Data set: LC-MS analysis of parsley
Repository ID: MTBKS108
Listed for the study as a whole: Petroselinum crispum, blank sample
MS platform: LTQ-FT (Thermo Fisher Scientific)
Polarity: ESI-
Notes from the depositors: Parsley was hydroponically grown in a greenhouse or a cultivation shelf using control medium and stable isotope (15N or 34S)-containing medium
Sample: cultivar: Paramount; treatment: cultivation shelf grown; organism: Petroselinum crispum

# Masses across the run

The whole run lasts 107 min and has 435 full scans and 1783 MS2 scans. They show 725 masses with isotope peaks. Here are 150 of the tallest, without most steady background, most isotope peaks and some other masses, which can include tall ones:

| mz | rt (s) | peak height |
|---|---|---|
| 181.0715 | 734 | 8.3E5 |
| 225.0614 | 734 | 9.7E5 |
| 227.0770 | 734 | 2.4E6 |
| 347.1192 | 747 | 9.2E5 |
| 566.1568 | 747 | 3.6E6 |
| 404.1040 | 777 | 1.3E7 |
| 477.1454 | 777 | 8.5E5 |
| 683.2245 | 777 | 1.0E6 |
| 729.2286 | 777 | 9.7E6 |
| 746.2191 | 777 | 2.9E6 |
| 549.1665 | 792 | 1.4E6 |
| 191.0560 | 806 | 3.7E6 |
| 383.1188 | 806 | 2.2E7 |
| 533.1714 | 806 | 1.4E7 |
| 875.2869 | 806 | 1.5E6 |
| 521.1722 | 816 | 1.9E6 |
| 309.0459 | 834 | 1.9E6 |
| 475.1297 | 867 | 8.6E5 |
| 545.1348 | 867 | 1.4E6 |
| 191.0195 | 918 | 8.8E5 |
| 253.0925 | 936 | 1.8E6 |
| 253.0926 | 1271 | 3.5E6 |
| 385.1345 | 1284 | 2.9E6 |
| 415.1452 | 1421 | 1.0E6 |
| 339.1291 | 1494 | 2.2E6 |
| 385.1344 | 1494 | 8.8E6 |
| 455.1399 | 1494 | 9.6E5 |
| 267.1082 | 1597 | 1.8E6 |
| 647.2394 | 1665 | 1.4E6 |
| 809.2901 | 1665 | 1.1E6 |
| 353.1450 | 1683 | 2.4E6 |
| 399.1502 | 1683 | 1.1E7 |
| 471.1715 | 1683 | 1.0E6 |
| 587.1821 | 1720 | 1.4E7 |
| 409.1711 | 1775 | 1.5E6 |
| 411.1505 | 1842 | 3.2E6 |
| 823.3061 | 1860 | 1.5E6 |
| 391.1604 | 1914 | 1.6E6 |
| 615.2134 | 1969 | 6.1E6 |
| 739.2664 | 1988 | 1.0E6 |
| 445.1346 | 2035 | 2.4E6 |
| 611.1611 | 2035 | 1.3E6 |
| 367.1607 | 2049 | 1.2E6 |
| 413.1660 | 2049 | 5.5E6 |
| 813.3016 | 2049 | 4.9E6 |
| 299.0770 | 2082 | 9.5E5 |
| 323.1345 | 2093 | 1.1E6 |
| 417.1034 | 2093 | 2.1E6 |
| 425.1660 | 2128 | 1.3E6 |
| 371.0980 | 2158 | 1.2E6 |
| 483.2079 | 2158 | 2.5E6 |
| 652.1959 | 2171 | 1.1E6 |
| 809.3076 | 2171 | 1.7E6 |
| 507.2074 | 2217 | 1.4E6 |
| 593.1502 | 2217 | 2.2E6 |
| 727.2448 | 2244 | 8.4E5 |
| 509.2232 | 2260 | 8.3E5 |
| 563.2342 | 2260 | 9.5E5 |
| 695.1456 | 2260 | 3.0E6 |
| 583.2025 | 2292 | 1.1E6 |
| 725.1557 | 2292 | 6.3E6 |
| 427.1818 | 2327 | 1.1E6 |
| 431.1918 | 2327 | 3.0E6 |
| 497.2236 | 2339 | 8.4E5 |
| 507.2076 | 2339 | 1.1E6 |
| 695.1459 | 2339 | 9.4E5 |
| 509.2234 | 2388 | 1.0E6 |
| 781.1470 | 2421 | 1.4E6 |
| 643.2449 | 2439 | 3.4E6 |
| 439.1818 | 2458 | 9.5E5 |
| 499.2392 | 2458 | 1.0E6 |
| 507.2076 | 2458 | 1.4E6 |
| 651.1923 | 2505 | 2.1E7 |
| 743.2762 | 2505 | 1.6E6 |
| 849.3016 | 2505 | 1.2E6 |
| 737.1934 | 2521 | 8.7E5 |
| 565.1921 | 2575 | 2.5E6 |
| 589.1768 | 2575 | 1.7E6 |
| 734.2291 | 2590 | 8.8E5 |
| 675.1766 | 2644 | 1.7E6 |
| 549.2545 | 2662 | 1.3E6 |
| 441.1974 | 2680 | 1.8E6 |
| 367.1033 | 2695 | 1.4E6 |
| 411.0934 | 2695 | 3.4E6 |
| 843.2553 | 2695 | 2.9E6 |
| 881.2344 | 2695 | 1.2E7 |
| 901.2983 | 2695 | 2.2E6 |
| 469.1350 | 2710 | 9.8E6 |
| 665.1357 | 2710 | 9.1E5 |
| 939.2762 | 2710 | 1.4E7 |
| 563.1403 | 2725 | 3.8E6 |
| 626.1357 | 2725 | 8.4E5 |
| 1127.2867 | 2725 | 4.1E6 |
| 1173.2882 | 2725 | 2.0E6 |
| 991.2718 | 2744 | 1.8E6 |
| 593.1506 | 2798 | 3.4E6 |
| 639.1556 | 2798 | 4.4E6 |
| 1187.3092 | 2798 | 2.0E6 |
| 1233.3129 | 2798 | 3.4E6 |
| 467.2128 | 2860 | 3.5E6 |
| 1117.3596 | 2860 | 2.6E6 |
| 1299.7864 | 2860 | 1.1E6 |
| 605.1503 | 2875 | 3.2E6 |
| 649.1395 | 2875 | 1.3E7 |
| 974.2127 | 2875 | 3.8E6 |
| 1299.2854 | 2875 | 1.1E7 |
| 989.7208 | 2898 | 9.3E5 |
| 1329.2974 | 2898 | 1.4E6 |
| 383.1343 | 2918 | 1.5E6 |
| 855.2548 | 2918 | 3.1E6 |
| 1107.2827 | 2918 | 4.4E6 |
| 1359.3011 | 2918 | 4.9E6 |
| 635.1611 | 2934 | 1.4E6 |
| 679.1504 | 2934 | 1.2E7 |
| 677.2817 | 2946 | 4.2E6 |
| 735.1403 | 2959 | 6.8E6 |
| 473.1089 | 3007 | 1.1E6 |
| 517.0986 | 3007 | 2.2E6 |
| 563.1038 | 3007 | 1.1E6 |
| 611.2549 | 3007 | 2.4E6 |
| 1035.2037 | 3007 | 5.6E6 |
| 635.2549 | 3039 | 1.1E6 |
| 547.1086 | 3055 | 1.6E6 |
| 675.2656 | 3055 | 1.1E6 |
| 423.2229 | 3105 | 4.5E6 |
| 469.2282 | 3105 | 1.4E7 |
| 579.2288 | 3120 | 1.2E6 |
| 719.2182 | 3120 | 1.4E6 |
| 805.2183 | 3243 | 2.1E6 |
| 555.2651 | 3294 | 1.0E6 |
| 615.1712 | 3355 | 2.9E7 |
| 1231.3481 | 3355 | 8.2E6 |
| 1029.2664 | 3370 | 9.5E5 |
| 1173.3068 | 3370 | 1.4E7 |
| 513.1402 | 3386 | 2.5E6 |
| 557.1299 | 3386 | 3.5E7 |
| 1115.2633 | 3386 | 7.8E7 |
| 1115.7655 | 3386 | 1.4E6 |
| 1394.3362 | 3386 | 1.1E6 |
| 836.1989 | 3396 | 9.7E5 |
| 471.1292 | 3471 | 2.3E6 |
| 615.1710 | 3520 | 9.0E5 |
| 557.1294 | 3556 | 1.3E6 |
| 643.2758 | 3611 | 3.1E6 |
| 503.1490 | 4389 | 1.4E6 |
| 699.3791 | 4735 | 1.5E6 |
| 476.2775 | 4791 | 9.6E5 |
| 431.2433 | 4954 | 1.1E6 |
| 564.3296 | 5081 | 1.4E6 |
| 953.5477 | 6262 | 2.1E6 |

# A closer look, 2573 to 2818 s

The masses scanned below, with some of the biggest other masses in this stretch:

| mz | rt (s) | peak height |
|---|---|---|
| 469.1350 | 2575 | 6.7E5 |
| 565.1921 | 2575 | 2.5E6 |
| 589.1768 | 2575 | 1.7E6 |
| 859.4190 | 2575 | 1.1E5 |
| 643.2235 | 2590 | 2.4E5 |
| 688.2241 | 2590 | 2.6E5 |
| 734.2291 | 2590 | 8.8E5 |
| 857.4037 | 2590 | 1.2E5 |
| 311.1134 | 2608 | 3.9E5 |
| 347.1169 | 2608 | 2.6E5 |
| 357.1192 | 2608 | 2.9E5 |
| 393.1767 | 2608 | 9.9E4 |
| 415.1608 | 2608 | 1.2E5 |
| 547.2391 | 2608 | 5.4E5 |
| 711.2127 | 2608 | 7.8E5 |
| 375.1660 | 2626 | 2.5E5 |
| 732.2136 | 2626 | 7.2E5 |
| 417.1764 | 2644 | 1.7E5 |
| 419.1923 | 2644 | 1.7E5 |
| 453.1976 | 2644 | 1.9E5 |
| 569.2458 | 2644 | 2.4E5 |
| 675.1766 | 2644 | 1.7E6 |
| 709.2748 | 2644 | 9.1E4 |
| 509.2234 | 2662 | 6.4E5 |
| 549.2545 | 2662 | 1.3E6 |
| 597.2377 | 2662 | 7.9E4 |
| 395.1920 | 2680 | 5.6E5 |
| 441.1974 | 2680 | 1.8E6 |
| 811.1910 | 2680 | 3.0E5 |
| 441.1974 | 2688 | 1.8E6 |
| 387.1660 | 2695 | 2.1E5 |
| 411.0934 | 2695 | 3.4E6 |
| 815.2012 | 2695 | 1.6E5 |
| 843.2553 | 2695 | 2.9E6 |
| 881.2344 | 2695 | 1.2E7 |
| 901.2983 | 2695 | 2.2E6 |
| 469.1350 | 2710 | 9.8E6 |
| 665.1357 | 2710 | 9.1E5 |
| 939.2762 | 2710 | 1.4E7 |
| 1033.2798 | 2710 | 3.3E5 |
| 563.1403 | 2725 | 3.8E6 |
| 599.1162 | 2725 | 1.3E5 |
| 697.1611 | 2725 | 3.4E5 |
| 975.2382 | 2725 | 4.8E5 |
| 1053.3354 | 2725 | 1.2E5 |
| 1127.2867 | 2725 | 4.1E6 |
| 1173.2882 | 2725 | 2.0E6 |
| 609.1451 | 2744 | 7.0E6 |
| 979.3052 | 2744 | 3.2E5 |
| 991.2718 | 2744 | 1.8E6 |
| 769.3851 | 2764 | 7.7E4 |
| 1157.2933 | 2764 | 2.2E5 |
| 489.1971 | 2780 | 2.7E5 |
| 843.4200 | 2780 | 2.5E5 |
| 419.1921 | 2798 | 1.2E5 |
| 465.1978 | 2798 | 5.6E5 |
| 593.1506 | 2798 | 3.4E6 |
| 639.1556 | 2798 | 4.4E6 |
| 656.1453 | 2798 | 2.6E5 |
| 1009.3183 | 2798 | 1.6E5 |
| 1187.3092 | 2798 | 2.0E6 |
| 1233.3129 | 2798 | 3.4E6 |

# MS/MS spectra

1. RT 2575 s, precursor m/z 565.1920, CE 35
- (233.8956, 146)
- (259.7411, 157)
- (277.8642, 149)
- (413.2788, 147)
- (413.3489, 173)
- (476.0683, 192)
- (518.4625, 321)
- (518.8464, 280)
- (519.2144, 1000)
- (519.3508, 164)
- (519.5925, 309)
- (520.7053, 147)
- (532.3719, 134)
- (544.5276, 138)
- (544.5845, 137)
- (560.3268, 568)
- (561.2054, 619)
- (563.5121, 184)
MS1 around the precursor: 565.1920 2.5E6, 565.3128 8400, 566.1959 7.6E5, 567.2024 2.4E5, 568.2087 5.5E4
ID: Ion formula probably C27H33O13-. Much of the strong signal is not assigned to this ion.

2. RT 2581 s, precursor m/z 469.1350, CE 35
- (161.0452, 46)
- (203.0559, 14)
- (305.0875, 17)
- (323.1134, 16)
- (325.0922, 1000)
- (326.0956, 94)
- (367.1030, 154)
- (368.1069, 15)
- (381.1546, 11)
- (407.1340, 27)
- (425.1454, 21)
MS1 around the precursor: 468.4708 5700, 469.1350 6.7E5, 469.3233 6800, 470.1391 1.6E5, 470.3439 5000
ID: C21H25O12-; most likely C21H26O12 as [M-H]-. No structure assigned. Estimated probability 0.99.
Peaks:
161.0452 C6H9O5-
325.0922 C15H17O8-
367.1030 C17H19O9-

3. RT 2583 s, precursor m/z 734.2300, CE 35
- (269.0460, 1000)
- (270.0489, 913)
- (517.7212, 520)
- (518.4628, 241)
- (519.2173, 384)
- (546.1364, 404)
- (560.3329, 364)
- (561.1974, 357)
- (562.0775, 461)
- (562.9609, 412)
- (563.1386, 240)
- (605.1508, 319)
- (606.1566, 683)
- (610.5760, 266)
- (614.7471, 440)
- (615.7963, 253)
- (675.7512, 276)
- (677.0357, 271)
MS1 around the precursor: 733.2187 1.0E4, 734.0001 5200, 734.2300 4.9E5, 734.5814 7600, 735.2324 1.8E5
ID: Ion formula probably C34H40NO17-. Much of the strong signal is not assigned to this ion.

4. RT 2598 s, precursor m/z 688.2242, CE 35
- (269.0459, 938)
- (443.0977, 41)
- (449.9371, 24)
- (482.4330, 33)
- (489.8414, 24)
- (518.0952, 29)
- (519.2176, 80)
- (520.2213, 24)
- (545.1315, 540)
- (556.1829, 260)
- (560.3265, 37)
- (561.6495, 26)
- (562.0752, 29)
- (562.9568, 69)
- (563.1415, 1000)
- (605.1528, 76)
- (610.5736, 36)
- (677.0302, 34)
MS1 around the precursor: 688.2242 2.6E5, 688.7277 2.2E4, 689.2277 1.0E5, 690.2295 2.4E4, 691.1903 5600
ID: Ion formula probably C33H38NO15-. Estimated probability 0.70.
Peaks:
269.0459 C15H9O5-
443.0977 C22H19O10-
545.1315 C26H25O13-
556.1829 C28H30NO11-
563.1415 C26H27O14-
605.1528 C28H29O15- loss of C5H9N

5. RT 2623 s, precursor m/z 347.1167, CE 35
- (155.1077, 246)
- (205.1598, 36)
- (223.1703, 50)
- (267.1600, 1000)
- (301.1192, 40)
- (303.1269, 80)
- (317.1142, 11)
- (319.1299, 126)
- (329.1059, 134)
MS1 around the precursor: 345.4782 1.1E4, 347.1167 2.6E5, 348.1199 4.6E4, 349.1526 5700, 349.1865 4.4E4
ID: C15H23O7S-; most likely C15H24O7S as [M-H]-. No structure assigned. Estimated probability 0.96.
Peaks:
155.1077 C9H15O2-
223.1703 C14H23O2-
267.1600 C15H23O4- loss of SO3
303.1269 C14H23O5S- loss of CO2
329.1059 C15H21O6S- loss of H2O

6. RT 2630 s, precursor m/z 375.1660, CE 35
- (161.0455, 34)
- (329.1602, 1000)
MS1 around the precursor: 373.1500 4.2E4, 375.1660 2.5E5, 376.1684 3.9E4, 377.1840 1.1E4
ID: Ion formula C17H27O9-; adduct and structure open. Estimated probability 0.99.
Peaks:
329.1602 C16H25O7- loss of CH2O2

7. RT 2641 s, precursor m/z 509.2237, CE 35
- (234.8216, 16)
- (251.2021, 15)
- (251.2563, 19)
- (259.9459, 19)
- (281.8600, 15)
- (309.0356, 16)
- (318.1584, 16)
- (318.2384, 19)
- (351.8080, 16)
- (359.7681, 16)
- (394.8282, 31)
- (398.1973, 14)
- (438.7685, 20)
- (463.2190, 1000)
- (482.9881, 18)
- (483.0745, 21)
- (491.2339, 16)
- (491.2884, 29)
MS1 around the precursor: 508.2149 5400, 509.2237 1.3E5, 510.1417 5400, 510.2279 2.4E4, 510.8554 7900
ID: Ion formula C22H37O13-; adduct and structure open. Estimated probability 0.92.
Peaks:
463.2190 C21H35O11- loss of CH2O2

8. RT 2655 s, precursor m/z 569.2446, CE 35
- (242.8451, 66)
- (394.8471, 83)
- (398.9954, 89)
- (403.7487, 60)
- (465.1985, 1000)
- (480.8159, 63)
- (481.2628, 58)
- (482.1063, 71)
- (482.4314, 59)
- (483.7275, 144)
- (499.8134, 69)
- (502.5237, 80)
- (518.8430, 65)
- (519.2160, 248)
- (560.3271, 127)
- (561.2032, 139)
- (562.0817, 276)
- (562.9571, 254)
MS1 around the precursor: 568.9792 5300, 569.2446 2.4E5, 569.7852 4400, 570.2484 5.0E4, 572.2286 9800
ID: Candidate ion formulas, none certain: C37H33N2O4-, score 0.14.

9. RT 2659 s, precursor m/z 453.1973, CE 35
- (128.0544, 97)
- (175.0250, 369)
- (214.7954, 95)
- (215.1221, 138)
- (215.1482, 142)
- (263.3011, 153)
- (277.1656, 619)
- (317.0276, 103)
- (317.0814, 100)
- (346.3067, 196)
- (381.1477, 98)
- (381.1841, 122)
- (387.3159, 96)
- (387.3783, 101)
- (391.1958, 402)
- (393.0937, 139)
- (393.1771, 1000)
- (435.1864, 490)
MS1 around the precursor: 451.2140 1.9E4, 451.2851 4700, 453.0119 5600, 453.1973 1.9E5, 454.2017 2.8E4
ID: Ion formula probably C19H33O12-. Estimated probability 0.81.
Peaks:
175.0250 C6H7O6-
277.1656 C13H25O6-
391.1958 C18H31O9- loss of CH2O3
393.1771 C17H29O10- loss of C2H4O2
435.1864 C19H31O11- loss of H2O

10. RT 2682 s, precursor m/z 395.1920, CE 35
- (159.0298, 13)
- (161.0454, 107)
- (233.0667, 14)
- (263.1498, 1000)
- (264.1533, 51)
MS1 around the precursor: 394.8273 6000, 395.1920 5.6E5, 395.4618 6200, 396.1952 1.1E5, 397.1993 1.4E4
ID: Ion formula C17H31O10-; adduct and structure open. Estimated probability 0.90.
Peaks:
161.0454 C6H9O5-
263.1498 C12H23O6-

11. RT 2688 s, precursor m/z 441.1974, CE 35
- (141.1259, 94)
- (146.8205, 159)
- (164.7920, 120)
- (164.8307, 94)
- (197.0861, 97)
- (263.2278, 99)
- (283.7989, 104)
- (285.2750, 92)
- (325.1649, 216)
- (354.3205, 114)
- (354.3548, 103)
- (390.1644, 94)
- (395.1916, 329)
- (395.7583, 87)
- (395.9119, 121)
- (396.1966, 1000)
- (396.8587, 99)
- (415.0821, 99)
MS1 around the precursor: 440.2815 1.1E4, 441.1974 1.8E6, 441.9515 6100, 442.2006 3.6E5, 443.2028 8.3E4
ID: Ion formula probably C18H33O12-.

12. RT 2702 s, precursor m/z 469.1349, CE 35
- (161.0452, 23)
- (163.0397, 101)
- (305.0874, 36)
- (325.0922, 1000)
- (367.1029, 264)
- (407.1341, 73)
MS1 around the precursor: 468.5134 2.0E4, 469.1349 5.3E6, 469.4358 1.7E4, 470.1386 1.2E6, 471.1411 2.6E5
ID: C21H25O12-; most likely C21H26O12 as [M-H]-. No structure assigned. Estimated probability 0.98.
Peaks:
163.0397 C9H7O3-
325.0922 C15H17O8-
367.1029 C17H19O9-
407.1341 C20H23O9- loss of CH2O3

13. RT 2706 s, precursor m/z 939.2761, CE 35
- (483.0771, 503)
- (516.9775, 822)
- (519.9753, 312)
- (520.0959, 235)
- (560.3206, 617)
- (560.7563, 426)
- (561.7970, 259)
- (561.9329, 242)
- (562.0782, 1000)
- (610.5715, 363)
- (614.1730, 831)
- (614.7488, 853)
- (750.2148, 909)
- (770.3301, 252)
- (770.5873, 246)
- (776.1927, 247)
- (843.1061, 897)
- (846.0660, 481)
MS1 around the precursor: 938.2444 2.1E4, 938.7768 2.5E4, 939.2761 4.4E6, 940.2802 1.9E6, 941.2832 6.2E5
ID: Ion formula probably C42H51O24-. This scan alone may not settle the call. Much of the strong signal is not assigned to this ion.

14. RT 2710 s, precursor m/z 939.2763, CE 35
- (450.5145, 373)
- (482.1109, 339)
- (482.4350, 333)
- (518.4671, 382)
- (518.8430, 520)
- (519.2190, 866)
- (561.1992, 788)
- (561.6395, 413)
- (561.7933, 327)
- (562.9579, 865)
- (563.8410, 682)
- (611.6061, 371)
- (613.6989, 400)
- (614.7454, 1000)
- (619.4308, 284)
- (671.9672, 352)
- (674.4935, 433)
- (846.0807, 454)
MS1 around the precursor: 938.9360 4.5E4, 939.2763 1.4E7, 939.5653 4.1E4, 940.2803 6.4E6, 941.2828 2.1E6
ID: Ion formula probably C42H51O24-. This scan alone may not settle the call. Much of the strong signal is not assigned to this ion.

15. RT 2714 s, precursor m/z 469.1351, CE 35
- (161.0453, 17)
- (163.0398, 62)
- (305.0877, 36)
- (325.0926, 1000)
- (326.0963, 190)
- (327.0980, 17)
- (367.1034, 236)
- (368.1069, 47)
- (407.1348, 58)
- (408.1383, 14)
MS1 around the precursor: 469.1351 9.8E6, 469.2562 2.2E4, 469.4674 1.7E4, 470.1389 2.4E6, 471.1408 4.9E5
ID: C21H25O12-; most likely C21H26O12 as [M-H]-. No structure assigned. Estimated probability 0.99.
Peaks:
163.0398 C9H7O3-
325.0926 C15H17O8-
367.1034 C17H19O9-
407.1348 C20H23O9- loss of CH2O3

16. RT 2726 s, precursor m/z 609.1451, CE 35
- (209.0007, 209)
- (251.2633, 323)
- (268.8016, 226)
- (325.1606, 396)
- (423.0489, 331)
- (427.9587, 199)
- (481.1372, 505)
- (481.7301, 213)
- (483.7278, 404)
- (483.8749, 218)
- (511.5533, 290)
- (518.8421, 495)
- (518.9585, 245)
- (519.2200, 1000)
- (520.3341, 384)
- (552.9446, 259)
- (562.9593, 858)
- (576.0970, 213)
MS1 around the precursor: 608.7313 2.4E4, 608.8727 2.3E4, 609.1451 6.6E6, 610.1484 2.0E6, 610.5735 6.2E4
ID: Ion formula probably C27H29O16-. Much of the strong signal is not assigned to this ion.

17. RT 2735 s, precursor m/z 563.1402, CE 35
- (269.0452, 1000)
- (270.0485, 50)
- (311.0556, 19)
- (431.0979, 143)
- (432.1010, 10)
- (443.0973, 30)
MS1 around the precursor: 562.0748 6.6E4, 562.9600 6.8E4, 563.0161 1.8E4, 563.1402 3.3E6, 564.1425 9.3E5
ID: C26H27O14-; most likely C26H28O14 as [M-H]-. No structure assigned. Estimated probability 0.96.
Structure candidates for C26H28O14 [M-H]-, most likely first:
Apiin, O=c1cc(-c2ccc(O)cc2)oc2cc(OC3OC(CO)C(O)C(O)C3OC3OCC(O)(CO)C3O)cc(O)c12, p=0.26
lucidin 3-O-beta-primveroside, O=C1c2ccccc2C(=O)c2c1cc(OC1OC(COC3OCC(O)C(O)C3O)C(O)C(O)C1O)c(CO)c2O, p=0.08
O=c1cc(-c2ccc(O)cc2)oc2cc(OC3OC(CO)C(OC4OCC(O)(CO)C4O)C(O)C3O)cc(O)c12, p=0.03
O=c1c(-c2ccc(O)cc2)coc2cc(OC3OC(COC4OCC(O)C(O)C4O)C(O)C(O)C3O)cc(O)c12, p=0.03
none of these, p=0.60
Peaks:
269.0452 C15H9O5-
431.0979 C21H19O10-

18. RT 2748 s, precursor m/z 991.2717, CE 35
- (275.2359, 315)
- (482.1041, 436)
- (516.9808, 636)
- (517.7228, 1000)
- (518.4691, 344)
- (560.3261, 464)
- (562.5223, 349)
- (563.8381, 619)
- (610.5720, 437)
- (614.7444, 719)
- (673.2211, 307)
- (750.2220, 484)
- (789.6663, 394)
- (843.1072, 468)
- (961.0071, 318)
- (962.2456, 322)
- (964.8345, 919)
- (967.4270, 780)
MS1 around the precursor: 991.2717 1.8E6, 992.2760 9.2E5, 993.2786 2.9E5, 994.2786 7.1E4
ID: Ion formula probably C45H51O25-. This scan alone may not settle the call. Much of the strong signal is not assigned to this ion.

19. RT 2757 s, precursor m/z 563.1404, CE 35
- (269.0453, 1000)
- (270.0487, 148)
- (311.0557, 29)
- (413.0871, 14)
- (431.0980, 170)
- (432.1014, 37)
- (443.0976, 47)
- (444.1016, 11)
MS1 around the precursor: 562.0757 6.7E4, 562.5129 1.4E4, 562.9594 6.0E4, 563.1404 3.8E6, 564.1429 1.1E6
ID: C26H28O14, seen as [M-H]-. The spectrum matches Apiin, O=c1cc(-c2ccc(O)cc2)oc2cc(OC3OC(CO)C(O)C(O)C3OC3OCC(O)(CO)C3O)cc(O)c12 (MSI level 2). Alternative with the same formula: Ambocin (O=c1c(-c2ccc(O)cc2)coc2cc(OC3OC(COC4OCC(O)(CO)C4O)C(O)C(O)C3O)cc(O)c12).
Peaks:
269.0453 C15H9O5-
311.0557 C17H11O6-
413.0871 C21H17O9-
431.0980 C21H19O10-
443.0976 C22H19O10-

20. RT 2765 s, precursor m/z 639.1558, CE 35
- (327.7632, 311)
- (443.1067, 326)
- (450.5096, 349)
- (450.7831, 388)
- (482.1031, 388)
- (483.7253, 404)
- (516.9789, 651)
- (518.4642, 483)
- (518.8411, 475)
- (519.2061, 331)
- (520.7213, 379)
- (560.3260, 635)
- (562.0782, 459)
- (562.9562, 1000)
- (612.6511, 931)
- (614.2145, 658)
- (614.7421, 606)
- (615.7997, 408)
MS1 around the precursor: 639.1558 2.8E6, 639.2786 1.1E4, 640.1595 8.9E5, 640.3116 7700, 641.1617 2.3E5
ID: Ion formula probably C28H31O17-. Much of the strong signal is not assigned to this ion.

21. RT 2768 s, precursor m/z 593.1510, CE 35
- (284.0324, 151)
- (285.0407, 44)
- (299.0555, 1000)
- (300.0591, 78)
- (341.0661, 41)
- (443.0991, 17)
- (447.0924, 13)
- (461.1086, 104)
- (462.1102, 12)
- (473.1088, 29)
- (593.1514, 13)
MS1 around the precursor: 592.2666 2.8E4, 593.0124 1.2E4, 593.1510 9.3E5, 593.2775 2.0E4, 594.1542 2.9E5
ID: Elutes with scan 20, and the two masses fit one molecule, C27H30O15, as [M+HCOO]- there and [M-H]- here. Likely 3'-Methoxyapiin, COc1cc(-c2cc(=O)c3c(O)cc(OC4OC(CO)C(O)C(O)C4OC4OCC(O)(CO)C4O)cc3o2)ccc1O or a close isomer (C27H30O15, [M-H]-). Estimated probability 0.76.
Peaks:
284.0324 C15H8O6-•
285.0407 C15H9O6-
299.0555 C16H11O6-
341.0661 C18H13O7-
461.1086 C22H21O11-
593.1514 C27H29O15- (precursor)

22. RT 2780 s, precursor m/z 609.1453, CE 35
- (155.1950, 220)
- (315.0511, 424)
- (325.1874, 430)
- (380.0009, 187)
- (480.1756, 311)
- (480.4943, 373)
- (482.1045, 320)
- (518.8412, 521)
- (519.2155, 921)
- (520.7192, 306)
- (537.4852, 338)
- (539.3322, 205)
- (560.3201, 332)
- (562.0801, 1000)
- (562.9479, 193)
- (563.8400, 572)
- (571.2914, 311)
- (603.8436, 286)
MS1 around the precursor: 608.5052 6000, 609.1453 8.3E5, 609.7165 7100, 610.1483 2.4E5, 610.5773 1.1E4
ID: Ion formula C27H29O16-; adduct and structure open. Much of the strong signal is not assigned to this ion.

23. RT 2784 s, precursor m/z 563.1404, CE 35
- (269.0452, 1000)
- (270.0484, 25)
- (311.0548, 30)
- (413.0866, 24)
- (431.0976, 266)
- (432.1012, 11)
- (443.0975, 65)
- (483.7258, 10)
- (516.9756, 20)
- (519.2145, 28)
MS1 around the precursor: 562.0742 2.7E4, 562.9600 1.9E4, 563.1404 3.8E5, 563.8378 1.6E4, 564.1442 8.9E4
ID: C26H27O14-; most likely C26H28O14 as [M-H]-. No structure assigned. Estimated probability 0.99.
Structure candidates for C26H28O14 [M-H]-, most likely first:
Apiin, O=c1cc(-c2ccc(O)cc2)oc2cc(OC3OC(CO)C(O)C(O)C3OC3OCC(O)(CO)C3O)cc(O)c12, p=0.20
Glucofrangulin B, Cc1cc(O)c2c(c1)C(=O)c1cc(OC3(O)COCC3(O)CO)cc(OC3OC(CO)C(O)C(O)C3O)c1C2=O, p=0.05
Ambocin, O=c1c(-c2ccc(O)cc2)coc2cc(OC3OC(COC4OCC(O)(CO)C4O)C(O)C(O)C3O)cc(O)c12, p=0.03
none of these, p=0.72
Peaks:
269.0452 C15H9O5-
431.0976 C21H19O10-
443.0975 C22H19O10-

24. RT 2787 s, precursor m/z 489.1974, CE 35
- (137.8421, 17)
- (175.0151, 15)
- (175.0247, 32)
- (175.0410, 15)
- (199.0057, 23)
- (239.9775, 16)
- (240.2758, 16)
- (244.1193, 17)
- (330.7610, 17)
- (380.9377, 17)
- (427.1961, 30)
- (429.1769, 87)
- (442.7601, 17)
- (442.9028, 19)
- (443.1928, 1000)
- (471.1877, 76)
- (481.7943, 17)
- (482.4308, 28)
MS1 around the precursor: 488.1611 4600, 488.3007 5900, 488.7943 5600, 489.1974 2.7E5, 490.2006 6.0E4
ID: Ion formula C22H33O12-; adduct and structure open. Estimated probability 0.94.
Peaks:
429.1769 C20H29O10- loss of C2H4O2
443.1928 C21H31O10- loss of CH2O2
471.1877 C22H31O11- loss of H2O

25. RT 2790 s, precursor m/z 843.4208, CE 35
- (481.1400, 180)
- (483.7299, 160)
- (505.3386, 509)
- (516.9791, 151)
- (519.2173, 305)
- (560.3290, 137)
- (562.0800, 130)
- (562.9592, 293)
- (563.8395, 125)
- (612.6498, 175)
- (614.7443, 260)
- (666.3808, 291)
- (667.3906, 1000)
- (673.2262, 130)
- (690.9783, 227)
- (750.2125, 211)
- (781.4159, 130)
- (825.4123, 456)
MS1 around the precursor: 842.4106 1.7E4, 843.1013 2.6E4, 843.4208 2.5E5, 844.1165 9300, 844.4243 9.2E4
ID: Losses from the precursor: H2O to 825.4123, C6H8O6 to 667.3906.

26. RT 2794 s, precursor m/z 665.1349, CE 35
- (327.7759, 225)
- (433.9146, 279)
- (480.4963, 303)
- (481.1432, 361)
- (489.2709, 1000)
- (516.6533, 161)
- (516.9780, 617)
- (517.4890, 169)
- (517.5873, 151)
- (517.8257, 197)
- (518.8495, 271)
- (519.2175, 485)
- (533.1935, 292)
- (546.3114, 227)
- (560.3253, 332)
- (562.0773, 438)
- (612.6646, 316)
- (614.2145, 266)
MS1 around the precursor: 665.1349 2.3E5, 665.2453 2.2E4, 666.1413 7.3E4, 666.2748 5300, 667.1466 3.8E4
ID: Ion formula probably C29H29O18-. Much of the strong signal is not assigned to this ion.

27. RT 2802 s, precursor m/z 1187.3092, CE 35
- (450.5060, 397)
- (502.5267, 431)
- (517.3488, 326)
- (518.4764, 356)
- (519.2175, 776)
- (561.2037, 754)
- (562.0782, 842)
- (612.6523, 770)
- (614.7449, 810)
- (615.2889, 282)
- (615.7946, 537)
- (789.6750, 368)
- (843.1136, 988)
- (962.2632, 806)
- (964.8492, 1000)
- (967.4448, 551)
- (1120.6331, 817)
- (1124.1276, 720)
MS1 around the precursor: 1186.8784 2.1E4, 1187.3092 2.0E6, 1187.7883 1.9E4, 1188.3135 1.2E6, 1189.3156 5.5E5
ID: This mass peaks at the same time as that of scan 20, and the two masses fit one molecule, C27H30O15, as [M+HCOO]- there and [2M-H]- here. That would make the ion C54H59O30-.

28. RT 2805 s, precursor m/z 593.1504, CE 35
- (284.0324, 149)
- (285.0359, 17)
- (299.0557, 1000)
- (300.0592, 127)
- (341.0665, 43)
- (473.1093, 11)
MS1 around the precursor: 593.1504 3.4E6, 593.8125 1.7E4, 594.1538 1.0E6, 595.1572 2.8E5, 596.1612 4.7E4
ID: This mass peaks at the same time as that of scan 20, and the two masses fit one molecule, C27H30O15, as [M+HCOO]- there and [M-H]- here. Likely 3'-Methoxyapiin, COc1cc(-c2cc(=O)c3c(O)cc(OC4OC(CO)C(O)C(O)C4OC4OCC(O)(CO)C4O)cc3o2)ccc1O or a close isomer (C27H30O15, [M-H]-). Estimated probability 0.76.
Peaks:
284.0324 C15H8O6-•
299.0557 C16H11O6-
341.0665 C18H13O7-

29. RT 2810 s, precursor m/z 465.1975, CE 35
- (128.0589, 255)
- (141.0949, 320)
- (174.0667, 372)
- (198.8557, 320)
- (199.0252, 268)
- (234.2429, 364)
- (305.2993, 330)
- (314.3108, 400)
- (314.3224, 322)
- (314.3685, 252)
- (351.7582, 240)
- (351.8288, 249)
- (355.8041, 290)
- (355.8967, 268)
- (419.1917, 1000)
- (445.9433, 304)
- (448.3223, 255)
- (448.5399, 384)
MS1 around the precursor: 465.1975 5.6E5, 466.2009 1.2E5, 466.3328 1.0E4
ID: Ion formula probably C20H33O12-. Much of the strong signal is not assigned to this ion.

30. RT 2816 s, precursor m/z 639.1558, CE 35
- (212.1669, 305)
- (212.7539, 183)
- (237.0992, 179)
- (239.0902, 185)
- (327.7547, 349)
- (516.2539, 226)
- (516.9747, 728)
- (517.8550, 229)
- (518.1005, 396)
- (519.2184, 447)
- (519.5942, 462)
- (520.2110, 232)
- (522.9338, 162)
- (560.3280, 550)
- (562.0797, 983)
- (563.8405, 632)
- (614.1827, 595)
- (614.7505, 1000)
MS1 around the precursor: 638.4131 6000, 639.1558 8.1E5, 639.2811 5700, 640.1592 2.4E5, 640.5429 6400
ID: This mass peaks at the same time as that of scan 21, and the two masses fit one molecule, C27H30O15, as [M-H]- there and [M+HCOO]- here. The ion is then C28H31O17-.

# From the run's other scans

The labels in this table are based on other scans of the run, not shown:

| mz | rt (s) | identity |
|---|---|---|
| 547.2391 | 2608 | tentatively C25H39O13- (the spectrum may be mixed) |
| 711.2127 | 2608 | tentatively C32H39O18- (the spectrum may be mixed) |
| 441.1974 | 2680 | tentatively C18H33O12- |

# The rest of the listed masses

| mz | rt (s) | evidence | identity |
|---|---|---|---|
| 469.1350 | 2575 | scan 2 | probably C21H26O12 [M-H]- |
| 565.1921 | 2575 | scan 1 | tentatively C27H33O13- (the spectrum may be mixed) |
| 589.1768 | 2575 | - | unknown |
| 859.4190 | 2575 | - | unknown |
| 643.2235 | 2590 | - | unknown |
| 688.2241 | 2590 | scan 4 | tentatively C33H38NO15- |
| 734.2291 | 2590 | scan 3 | tentatively C34H40NO17- (the spectrum may be mixed) |
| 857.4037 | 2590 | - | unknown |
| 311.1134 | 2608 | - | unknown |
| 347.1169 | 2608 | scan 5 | probably C15H24O7S [M-H]- |
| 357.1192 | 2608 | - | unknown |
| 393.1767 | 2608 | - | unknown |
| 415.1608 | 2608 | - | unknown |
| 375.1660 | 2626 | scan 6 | C17H27O9- |
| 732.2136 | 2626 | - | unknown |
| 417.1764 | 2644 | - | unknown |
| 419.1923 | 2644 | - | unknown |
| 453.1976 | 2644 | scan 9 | tentatively C19H33O12- |
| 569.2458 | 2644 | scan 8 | unknown |
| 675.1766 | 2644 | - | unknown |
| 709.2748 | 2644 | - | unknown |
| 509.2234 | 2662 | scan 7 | C22H37O13- |
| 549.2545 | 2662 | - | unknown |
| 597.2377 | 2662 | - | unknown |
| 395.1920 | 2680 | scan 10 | C17H31O10- |
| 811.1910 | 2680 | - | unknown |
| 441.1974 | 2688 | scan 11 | tentatively C18H33O12- |
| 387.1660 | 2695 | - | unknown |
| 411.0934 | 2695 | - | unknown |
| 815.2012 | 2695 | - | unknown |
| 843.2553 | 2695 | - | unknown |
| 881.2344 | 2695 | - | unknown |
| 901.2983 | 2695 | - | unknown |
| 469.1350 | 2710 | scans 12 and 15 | probably C21H26O12 [M-H]- |
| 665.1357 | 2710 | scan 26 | tentatively C29H29O18- (the spectrum may be mixed) |
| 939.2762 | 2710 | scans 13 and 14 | tentatively C42H51O24- (the spectrum may be mixed) |
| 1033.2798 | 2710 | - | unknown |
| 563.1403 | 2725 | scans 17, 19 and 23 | putatively Apiin or an isomer, C26H28O14 [M-H]- |
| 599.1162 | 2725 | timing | probably [M+Cl]- of the molecule that gives 563.1403 (putatively Apiin or an isomer) |
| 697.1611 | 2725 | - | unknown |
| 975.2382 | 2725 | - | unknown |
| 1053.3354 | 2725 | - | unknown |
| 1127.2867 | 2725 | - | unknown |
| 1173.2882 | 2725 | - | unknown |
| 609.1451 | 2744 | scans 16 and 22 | tentatively C27H29O16- (the spectrum may be mixed) |
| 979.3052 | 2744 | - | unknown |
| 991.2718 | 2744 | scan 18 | tentatively C45H51O25- (the spectrum may be mixed) |
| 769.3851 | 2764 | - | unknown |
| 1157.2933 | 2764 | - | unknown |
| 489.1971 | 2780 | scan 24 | C22H33O12- |
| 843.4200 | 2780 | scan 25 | unknown |
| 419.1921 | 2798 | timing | probably an in-source fragment of the molecule that gives 465.1978 (tentatively C20H33O12-) |
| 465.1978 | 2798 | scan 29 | tentatively C20H33O12- (the spectrum may be mixed) |
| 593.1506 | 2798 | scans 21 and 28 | likely 3'-Methoxyapiin or an isomer, C27H30O15 [M-H]- |
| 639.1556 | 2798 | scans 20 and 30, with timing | probably [M+HCOO]- of the molecule that gives 593.1506 (likely 3'-Methoxyapiin or an isomer) |
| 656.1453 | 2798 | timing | probably [M+NO3]- of the molecule that gives 593.1506 (likely 3'-Methoxyapiin or an isomer) |
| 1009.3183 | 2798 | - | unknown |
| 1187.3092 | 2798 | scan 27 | tentatively C54H59O30- (the spectrum may be mixed) |
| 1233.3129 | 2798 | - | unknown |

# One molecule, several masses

- At 2725 s, 2 masses probably come from one molecule, putatively Apiin or an isomer (C26H28O14): 563.1403 [M-H]- and 599.1162 [M+Cl]-.
- At 2798 s, 3 masses probably come from one molecule, likely 3'-Methoxyapiin or an isomer (C27H30O15): 593.1506 [M-H]-, 639.1556 [M+HCOO]- and 656.1453 [M+NO3]-.